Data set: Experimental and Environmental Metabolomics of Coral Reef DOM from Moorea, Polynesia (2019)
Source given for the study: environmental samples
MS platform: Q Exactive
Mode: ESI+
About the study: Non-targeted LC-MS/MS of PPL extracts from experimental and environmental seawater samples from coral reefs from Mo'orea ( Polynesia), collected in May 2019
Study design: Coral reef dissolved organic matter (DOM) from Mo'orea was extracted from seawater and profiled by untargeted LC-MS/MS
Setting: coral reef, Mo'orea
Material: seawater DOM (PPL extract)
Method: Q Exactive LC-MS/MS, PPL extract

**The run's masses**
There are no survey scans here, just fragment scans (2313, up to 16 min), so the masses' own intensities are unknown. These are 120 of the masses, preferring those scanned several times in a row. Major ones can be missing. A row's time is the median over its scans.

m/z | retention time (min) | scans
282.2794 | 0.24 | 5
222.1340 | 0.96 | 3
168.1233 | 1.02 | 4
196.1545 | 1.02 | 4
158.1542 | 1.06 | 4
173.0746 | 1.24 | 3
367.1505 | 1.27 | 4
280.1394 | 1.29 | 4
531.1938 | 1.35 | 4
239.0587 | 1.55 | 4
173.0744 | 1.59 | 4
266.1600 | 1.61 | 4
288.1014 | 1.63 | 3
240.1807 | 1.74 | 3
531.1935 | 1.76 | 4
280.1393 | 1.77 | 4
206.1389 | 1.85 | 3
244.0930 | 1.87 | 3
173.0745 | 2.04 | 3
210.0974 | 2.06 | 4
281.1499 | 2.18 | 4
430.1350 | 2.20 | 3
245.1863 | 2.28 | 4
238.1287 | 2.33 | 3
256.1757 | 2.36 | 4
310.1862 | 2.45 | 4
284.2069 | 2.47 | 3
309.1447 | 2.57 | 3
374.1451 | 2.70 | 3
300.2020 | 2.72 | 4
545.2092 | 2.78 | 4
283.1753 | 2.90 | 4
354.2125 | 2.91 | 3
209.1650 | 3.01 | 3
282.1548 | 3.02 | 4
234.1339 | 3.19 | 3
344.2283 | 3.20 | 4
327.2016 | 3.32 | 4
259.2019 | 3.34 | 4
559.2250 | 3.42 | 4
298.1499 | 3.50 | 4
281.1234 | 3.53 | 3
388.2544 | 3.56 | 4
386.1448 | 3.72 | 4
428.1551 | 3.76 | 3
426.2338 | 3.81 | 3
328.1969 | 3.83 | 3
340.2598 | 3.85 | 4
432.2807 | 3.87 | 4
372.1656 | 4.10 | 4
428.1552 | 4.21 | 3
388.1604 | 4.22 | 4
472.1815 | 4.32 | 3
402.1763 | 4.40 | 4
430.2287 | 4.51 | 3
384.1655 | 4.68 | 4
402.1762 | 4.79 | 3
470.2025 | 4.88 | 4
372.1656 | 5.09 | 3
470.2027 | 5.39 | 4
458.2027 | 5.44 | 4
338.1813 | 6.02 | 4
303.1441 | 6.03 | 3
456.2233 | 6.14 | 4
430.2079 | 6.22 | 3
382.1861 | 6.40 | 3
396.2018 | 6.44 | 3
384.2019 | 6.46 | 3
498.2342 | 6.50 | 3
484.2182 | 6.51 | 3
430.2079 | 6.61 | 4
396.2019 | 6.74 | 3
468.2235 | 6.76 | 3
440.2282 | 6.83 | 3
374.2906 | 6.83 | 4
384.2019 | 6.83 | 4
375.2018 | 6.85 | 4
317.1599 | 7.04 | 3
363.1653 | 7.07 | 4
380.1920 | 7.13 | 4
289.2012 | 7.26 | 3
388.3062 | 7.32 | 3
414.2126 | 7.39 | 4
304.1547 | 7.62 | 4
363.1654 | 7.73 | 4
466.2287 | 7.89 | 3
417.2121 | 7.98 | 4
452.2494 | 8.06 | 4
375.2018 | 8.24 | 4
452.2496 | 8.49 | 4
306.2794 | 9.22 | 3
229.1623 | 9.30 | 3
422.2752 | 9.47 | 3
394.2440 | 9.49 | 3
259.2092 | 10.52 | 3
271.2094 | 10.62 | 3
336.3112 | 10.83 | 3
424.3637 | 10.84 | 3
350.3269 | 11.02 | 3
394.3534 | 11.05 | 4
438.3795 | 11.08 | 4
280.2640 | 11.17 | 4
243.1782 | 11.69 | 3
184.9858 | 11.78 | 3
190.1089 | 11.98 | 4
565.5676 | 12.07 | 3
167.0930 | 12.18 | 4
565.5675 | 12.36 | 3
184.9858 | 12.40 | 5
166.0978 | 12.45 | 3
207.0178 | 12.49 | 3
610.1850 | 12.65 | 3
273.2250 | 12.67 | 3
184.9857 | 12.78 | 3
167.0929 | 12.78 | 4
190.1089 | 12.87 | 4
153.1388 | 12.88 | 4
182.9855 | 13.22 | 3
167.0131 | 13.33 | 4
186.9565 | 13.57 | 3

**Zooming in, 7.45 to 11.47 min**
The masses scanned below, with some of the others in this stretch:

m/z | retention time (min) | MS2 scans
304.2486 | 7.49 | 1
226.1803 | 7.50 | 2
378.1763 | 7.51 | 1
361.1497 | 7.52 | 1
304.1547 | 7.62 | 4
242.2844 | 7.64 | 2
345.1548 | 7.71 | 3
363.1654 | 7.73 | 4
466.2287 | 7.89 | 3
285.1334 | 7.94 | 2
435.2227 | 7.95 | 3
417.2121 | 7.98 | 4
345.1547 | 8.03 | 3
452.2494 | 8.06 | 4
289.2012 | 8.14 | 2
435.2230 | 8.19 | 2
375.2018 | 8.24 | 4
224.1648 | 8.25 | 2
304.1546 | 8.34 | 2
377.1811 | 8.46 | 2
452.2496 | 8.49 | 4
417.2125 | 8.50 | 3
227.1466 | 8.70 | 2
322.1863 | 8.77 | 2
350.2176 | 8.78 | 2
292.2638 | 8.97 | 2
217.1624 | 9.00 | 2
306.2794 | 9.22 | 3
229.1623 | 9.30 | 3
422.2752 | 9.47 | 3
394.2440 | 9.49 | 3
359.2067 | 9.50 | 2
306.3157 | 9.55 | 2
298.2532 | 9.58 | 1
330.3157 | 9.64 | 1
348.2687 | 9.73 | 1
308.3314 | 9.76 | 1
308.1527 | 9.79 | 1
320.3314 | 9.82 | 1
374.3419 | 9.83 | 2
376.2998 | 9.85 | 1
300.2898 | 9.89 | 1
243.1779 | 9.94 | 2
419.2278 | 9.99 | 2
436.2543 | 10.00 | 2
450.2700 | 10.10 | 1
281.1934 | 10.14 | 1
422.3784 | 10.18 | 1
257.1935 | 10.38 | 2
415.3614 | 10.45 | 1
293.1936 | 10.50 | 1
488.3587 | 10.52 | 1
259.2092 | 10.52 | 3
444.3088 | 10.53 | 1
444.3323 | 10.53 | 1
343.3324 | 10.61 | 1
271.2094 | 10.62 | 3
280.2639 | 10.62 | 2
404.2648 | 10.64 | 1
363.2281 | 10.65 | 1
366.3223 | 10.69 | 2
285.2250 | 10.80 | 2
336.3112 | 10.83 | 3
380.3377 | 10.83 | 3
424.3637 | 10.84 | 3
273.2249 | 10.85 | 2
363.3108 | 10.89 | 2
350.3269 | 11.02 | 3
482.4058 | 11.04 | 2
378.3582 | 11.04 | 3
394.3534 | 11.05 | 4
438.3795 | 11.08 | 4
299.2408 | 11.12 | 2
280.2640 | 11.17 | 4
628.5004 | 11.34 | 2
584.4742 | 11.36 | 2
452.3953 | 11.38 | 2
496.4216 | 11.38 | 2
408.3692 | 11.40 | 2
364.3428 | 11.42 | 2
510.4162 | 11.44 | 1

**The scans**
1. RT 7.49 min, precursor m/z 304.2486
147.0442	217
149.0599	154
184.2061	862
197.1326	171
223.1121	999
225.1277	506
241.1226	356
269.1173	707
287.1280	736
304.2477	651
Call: Tentative composition C16H34NO4+. This ion alone may not settle the call. Much of the strong signal is not assigned to this ion.

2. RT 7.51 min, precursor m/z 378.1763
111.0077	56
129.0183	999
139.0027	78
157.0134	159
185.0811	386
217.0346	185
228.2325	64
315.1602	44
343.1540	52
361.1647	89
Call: C16H28NO9+; most likely C16H24O9 as [M+NH4]+. No structure assigned.
Fragment ions: 111.0077 = C5H3O3+; 129.0183 = C5H5O4+; 157.0134 = C6H5O5+; 185.0811 = C9H13O4+; 217.0346 = C8H9O7+

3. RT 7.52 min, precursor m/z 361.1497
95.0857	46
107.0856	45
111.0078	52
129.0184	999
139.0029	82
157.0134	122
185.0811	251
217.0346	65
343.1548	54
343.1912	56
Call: Elutes with scan 2, and the two masses fit one molecule, C16H24O9, as [M+NH4]+ there and [M+H]+ here. So this ion is probably C16H25O9+.
Fragment ions: 95.0857 = C7H11+; 107.0856 = C8H11+; 111.0078 = C5H3O3+; 129.0184 = C5H5O4+; 157.0134 = C6H5O5+; 185.0811 = C9H13O4+; 217.0346 = C8H9O7+

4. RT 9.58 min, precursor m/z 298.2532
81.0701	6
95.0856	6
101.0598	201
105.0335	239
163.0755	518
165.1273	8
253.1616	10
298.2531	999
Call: Tentative composition C21H32N+. Possibly formed in the source.

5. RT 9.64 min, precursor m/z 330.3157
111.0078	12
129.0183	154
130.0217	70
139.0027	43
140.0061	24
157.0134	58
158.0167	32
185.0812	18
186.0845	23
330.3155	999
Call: Tentative composition C23H40N+. This ion alone may not settle the call.

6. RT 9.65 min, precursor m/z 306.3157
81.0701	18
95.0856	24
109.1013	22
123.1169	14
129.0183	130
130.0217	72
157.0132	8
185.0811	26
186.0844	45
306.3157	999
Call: Low-mass fragments fit 123.1169 C9H15+, 109.1013 C8H13+, 95.0856 C7H11+, 81.0701 C6H9+.

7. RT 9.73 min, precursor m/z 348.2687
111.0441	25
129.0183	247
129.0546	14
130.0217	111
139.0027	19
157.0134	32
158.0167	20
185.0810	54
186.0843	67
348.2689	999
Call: Low-mass fragments fit 129.0546 C6H9O3+, 129.0183 C5H5O4+, 111.0441 C6H7O2+.

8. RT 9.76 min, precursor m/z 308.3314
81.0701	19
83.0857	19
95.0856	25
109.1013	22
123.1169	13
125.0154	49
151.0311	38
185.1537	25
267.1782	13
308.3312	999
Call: The ion is C21H42N+.

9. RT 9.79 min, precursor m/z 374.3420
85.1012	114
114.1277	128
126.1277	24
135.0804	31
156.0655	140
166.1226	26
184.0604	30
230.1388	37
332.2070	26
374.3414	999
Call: C25H44NO+; most likely C25H43NO as [M+H]+. No structure assigned. Likely class: Benzene and substituted derivatives.
Fragment ions: 85.1012 = C6H13+; 114.1277 = C7H16N+; 126.1277 = C8H16N+; 135.0804 = C9H11O+; 166.1226 = C10H16NO+; 374.3414 = C25H44NO+ (precursor)

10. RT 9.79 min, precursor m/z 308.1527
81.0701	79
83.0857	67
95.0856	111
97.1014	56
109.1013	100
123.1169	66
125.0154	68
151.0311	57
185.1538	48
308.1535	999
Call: Low-mass fragments fit 123.1169 C9H15+, 109.1013 C8H13+, 97.1014 C7H13+, 95.0856 C7H11+, 83.0857 C6H11+, 81.0701 C6H9+. Ranked ion formulas (unconfirmed): C13H26NO5S+ 0.19; C15H23N3O2P+ 0.15.

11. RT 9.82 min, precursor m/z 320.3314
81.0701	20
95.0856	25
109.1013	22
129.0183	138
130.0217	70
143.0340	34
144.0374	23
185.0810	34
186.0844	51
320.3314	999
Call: Low-mass fragments fit 109.1013 C8H13+, 95.0856 C7H11+, 81.0701 C6H9+.

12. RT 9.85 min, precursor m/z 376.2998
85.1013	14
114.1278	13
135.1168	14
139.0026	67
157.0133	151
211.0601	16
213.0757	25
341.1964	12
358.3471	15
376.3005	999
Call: Low-mass fragments fit 157.0133 C6H5O5+, 135.1168 C10H15+, 114.1278 C7H16N+, 85.1013 C6H13+.

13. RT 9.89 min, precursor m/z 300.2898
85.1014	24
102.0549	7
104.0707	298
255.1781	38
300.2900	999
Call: C18H38NO2+; most likely C18H37NO2 as [M+H]+. No structure assigned.
Fragment ions: 85.1014 = C6H13+; 104.0707 = C4H10NO2+; 300.2900 = C18H38NO2+ (precursor)
Ranked candidates: carboxymethyl-dimethyl-tetradecylazanium, CCCCCCCCCCCCCC[N+](C)(C)CC(=O)O as [M]+: 0.04; tetradecyl 4-aminobutanoate, CCCCCCCCCCCCCCOC(=O)CCCN as [M+H]+: 0.03; laurcetium, CCCCCCCCCCCC[N+](C)(C)CC(=O)OCC as [M]+: 0.03; none of these: 0.90

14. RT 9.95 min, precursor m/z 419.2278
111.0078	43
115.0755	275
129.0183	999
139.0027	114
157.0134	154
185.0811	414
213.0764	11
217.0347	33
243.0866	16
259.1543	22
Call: Tentatively CCCCOC(=O)COC(=O)CC(O)(CC(=O)OCCCC)C(=O)OCCCC or a related isomer (C20H34O9, [M+H]+).
Fragment ions: 111.0078 = C5H3O3+; 115.0755 = C6H11O2+; 129.0183 = C5H5O4+; 157.0134 = C6H5O5+; 185.0811 = C9H13O4+

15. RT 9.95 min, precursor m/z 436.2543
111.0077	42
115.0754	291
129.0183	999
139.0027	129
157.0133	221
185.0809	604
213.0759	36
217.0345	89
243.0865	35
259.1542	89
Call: Comes out with scan 14, and together they fit one molecule, C20H34O9, as [M+H]+ there and [M+NH4]+ here. Tentatively CCCCOC(=O)COC(=O)CC(O)(CC(=O)OCCCC)C(=O)OCCCC or a related isomer (C20H34O9, [M+NH4]+). Likely class: Carboxylic acids and derivatives.
Fragment ions: 111.0077 = C5H3O3+; 115.0754 = C6H11O2+; 129.0183 = C5H5O4+; 157.0133 = C6H5O5+; 185.0809 = C9H13O4+; 217.0345 = C8H9O7+; 259.1542 = C13H23O5+

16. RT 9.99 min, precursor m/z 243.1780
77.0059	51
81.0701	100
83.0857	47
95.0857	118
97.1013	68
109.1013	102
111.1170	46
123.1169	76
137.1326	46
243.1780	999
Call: C14H27OS+; most likely C14H26OS as [M+H]+. No structure assigned.
Fragment ions: 77.0059 = C2H5OS+; 81.0701 = C6H9+; 83.0857 = C6H11+; 95.0857 = C7H11+; 97.1013 = C7H13+; 109.1013 = C8H13+; 111.1170 = C8H15+; 123.1169 = C9H15+; 137.1326 = C10H17+; 243.1780 = C14H27OS+ (precursor)

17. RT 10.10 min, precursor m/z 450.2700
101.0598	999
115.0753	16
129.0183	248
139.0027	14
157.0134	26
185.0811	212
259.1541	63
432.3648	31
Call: C21H40NO9+; most likely C21H36O9 as [M+NH4]+. No structure assigned.
Fragment ions: 101.0598 = C5H9O2+; 129.0183 = C5H5O4+; 185.0811 = C9H13O4+; 259.1541 = C13H23O5+

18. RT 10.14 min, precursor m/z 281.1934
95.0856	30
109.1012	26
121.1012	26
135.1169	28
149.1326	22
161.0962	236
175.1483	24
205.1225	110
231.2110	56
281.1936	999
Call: Low-mass fragments fit 149.1326 C11H17+, 135.1169 C10H15+, 121.1012 C9H13+, 109.1012 C8H13+, 95.0856 C7H11+.

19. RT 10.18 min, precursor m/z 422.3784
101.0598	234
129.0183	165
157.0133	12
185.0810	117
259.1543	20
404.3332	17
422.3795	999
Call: Low-mass fragments fit 157.0133 C6H5O5+, 129.0183 C5H5O4+, 101.0598 C5H9O2+.

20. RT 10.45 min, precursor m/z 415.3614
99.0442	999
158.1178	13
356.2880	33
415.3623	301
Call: Likely the lipid CAR 17:0 (C24H48NO4, [M]+). What was isolated is the M+1 isotope of that ion.

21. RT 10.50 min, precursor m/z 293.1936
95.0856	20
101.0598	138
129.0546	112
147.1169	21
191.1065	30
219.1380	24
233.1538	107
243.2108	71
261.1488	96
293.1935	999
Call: The ion is C18H29OS+. A better scan would help confirm this.

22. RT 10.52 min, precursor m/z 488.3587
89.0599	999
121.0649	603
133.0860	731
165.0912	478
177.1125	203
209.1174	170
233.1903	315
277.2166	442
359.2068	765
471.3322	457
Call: Likely CC(C)(C)CC(C)(C)c1ccc(OCCOCCOCCOCCOCCOCCO)cc1 (C26H46O7, [M+NH4]+). Likely class: Benzene and substituted derivatives.
Fragment ions: 121.0649 = C8H9O+; 165.0912 = C10H13O2+; 209.1174 = C12H17O3+; 233.1903 = C16H25O+; 359.2068 = C18H31O7+; 471.3322 = C26H47O7+ (loss of NH3)
Ranked candidates for C26H46O7 [M+NH4]+: CC(C)(C)CC(C)(C)c1ccc(OCCOCCOCCOCCOCCOCCO)cc1: 0.78; none of these: 0.22

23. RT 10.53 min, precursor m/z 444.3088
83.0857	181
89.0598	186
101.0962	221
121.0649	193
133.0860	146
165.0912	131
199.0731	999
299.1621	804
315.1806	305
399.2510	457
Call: Tentative composition C20H47NO7P+. A better scan would help confirm this.
Fragment ions: 83.0857 = C6H11+; 89.0598 = C4H9O2+; 101.0962 = C6H13O+; 121.0649 = C8H9O+; 133.0860 = C6H13O3+; 165.0912 = C10H13O2+; 199.0731 = C6H16O5P+; 299.1621 = C12H28O6P+; 399.2510 = C18H40O7P+ (loss of C2H7N)

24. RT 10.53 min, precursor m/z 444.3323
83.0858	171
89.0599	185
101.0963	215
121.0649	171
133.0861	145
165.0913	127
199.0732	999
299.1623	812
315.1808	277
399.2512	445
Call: C24H46NO6+; most likely C24H42O6 as [M+NH4]+. No structure assigned. Much of the strong signal is not assigned to this ion.

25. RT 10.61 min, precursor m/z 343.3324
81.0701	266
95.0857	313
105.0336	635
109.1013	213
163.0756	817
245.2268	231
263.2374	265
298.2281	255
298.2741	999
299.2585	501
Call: Mass differences fit C2H7N to 298.2741. Low-mass fragments fit 109.1013 C8H13+, 95.0857 C7H11+, 81.0701 C6H9+. Ranked ion formulas (unconfirmed): C20H43N2O2+ 0.23.

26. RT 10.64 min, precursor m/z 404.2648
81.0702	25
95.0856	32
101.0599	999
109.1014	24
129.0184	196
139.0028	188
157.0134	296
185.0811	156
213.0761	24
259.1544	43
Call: Tentative composition C20H38NO7+.
Fragment ions: 101.0599 = C5H9O2+; 129.0184 = C5H5O4+; 157.0134 = C6H5O5+; 185.0811 = C9H13O4+; 259.1544 = C13H23O5+

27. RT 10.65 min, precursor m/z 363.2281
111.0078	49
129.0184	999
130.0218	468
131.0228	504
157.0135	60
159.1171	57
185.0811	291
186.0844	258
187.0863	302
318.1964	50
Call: Low-mass fragments fit 159.1171 C12H15+, 157.0135 C6H5O5+, 129.0184 C5H5O4+.

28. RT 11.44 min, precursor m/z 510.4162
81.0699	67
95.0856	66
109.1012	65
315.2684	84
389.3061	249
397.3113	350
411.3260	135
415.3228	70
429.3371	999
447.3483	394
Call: C30H56NO5+; most likely C30H52O5 as [M+NH4]+. No structure assigned.
Fragment ions: 81.0699 = C6H9+; 95.0856 = C7H11+; 109.1012 = C8H13+; 397.3113 = C27H41O2+; 411.3260 = C28H43O2+; 429.3371 = C28H45O3+; 447.3483 = C28H47O4+

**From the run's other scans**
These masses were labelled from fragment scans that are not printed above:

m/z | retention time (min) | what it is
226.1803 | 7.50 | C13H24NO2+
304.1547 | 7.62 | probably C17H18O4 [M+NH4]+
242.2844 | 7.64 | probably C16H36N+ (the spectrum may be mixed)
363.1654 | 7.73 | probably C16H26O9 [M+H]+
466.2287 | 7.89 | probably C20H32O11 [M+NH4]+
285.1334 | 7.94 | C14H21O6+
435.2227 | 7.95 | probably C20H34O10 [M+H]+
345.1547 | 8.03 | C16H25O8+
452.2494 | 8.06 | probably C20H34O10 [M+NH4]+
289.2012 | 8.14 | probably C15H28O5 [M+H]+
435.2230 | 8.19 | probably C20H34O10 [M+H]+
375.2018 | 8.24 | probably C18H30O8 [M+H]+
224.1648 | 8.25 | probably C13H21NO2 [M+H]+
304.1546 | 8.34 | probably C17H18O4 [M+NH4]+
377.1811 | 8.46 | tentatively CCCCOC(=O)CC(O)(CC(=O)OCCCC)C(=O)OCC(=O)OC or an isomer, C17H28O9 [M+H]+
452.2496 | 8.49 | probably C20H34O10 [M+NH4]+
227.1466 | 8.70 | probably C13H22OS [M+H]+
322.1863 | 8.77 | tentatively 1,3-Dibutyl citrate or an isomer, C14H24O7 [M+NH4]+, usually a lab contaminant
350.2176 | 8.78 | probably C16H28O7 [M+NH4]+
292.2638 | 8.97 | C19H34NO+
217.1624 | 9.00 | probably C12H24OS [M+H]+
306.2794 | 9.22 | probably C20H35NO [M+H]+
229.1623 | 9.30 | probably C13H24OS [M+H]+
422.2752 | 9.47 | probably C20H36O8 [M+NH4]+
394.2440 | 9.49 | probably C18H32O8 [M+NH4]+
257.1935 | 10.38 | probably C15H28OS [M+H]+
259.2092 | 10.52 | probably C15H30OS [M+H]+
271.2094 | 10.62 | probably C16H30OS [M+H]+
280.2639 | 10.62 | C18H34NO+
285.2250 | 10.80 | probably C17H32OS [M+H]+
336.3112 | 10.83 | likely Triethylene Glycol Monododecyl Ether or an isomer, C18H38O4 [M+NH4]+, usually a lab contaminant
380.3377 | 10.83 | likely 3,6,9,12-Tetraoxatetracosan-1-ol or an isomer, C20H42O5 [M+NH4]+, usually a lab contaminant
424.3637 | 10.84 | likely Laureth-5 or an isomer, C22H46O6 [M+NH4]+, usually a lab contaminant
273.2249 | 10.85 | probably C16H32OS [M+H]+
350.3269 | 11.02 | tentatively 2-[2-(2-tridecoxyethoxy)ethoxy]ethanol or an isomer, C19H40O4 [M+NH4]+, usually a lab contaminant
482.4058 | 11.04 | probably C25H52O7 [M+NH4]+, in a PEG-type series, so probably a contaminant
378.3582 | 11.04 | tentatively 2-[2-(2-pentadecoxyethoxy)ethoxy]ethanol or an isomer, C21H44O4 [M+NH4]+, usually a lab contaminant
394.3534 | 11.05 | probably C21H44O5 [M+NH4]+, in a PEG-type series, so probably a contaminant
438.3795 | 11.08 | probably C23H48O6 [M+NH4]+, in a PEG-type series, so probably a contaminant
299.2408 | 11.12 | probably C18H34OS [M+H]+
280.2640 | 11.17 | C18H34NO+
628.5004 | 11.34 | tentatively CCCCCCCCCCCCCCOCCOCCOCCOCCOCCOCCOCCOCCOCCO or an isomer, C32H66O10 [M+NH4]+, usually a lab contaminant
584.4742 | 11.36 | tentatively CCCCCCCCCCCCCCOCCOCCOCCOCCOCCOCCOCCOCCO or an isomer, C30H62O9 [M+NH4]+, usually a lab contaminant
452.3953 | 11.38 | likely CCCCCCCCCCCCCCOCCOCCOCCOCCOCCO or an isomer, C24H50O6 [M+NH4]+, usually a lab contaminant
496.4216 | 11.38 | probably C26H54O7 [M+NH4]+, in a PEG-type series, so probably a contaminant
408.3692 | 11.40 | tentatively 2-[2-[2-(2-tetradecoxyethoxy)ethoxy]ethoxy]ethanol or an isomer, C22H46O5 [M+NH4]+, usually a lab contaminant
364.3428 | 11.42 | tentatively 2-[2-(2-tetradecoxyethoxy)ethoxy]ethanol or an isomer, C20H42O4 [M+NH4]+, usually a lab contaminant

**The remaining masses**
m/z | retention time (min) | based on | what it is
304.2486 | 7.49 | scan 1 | tentatively C16H34NO4+ (the spectrum may be mixed)
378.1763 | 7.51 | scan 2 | probably C16H24O9 [M+NH4]+
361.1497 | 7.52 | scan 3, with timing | probably [M+H]+ of the molecule that gives 378.1763 (C16H24O9)
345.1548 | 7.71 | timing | probably [M+H-H2O]+ of the molecule that gives 363.1654 (C16H26O9)
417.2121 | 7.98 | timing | probably [M+H-H2O]+ of the molecule that gives 435.2227 (C20H34O10)
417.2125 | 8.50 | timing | probably [M+H-H2O]+ of the molecule that gives 452.2496 (C20H34O10)
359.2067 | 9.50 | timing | probably [M+H-H2O]+ of the molecule that gives 394.2440 (C18H32O8)
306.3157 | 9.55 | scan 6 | unknown
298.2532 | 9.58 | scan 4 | tentatively C21H32N+
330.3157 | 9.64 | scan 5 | tentatively C23H40N+
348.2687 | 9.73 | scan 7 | unknown
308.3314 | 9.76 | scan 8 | probably C21H42N+
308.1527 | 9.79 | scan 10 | unknown
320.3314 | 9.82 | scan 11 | unknown
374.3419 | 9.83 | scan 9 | probably C25H43NO [M+H]+
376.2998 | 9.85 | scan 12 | unknown
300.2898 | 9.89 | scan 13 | probably C18H37NO2 [M+H]+
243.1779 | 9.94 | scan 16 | probably C14H26OS [M+H]+
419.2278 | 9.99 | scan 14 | tentatively CCCCOC(=O)COC(=O)CC(O)(CC(=O)OCCCC)C(=O)OCCCC or an isomer, C20H34O9 [M+H]+, usually a lab contaminant
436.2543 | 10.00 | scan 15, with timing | probably [M+NH4]+ of the molecule that gives 419.2278 (C20H34O9), usually a lab contaminant
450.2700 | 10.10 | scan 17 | probably C21H36O9 [M+NH4]+
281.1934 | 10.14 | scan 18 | unknown
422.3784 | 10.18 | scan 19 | unknown
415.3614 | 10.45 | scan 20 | perhaps an isotope peak of C24H48NO4+
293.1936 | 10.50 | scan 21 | probably C18H29OS+
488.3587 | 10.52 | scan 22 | likely CC(C)(C)CC(C)(C)c1ccc(OCCOCCOCCOCCOCCOCCO)cc1, C26H46O7 [M+NH4]+, usually a lab contaminant
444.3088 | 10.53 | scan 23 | tentatively C20H47NO7P+
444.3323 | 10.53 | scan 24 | probably C24H42O6 [M+NH4]+ (the spectrum may be mixed)
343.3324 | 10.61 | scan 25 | unknown
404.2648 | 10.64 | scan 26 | tentatively C20H38NO7+
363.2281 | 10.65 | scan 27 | unknown
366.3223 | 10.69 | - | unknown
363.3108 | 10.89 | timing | probably [M+H]+ of the molecule that gives 380.3377 (likely 3,6,9,12-Tetraoxatetracosan-1-ol or an isomer), usually a lab contaminant
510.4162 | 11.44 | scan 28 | probably C30H52O5 [M+NH4]+

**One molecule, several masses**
- At 7.51 min, 2 masses probably come from one molecule, C16H24O9: 378.1763 [M+NH4]+ and 361.1497 [M+H]+.
- At 7.73 min, 2 masses probably come from one molecule, C16H26O9: 363.1654 [M+H]+ and 345.1548 [M+H-H2O]+.
- At 7.95 min, 2 masses probably come from one molecule, C20H34O10: 435.2227 [M+H]+ and 417.2121 [M+H-H2O]+.
- At 8.49 min, 2 masses probably come from one molecule, C20H34O10: 452.2496 [M+NH4]+ and 417.2125 [M+H-H2O]+.
- At 9.49 min, 2 masses probably come from one molecule, C18H32O8: 394.2440 [M+NH4]+ and 359.2067 [M+H-H2O]+.
- At 9.99 min, 2 masses probably come from one molecule, tentatively CCCCOC(=O)COC(=O)CC(O)(CC(=O)OCCCC)C(=O)OCCCC or an isomer (C20H34O9), usually a lab contaminant: 419.2278 [M+H]+ and 436.2543 [M+NH4]+.
- At 10.83 min, 2 masses probably come from one molecule, likely 3,6,9,12-Tetraoxatetracosan-1-ol or an isomer (C20H42O5), usually a lab contaminant: 380.3377 [M+NH4]+ and 363.3108 [M+H]+.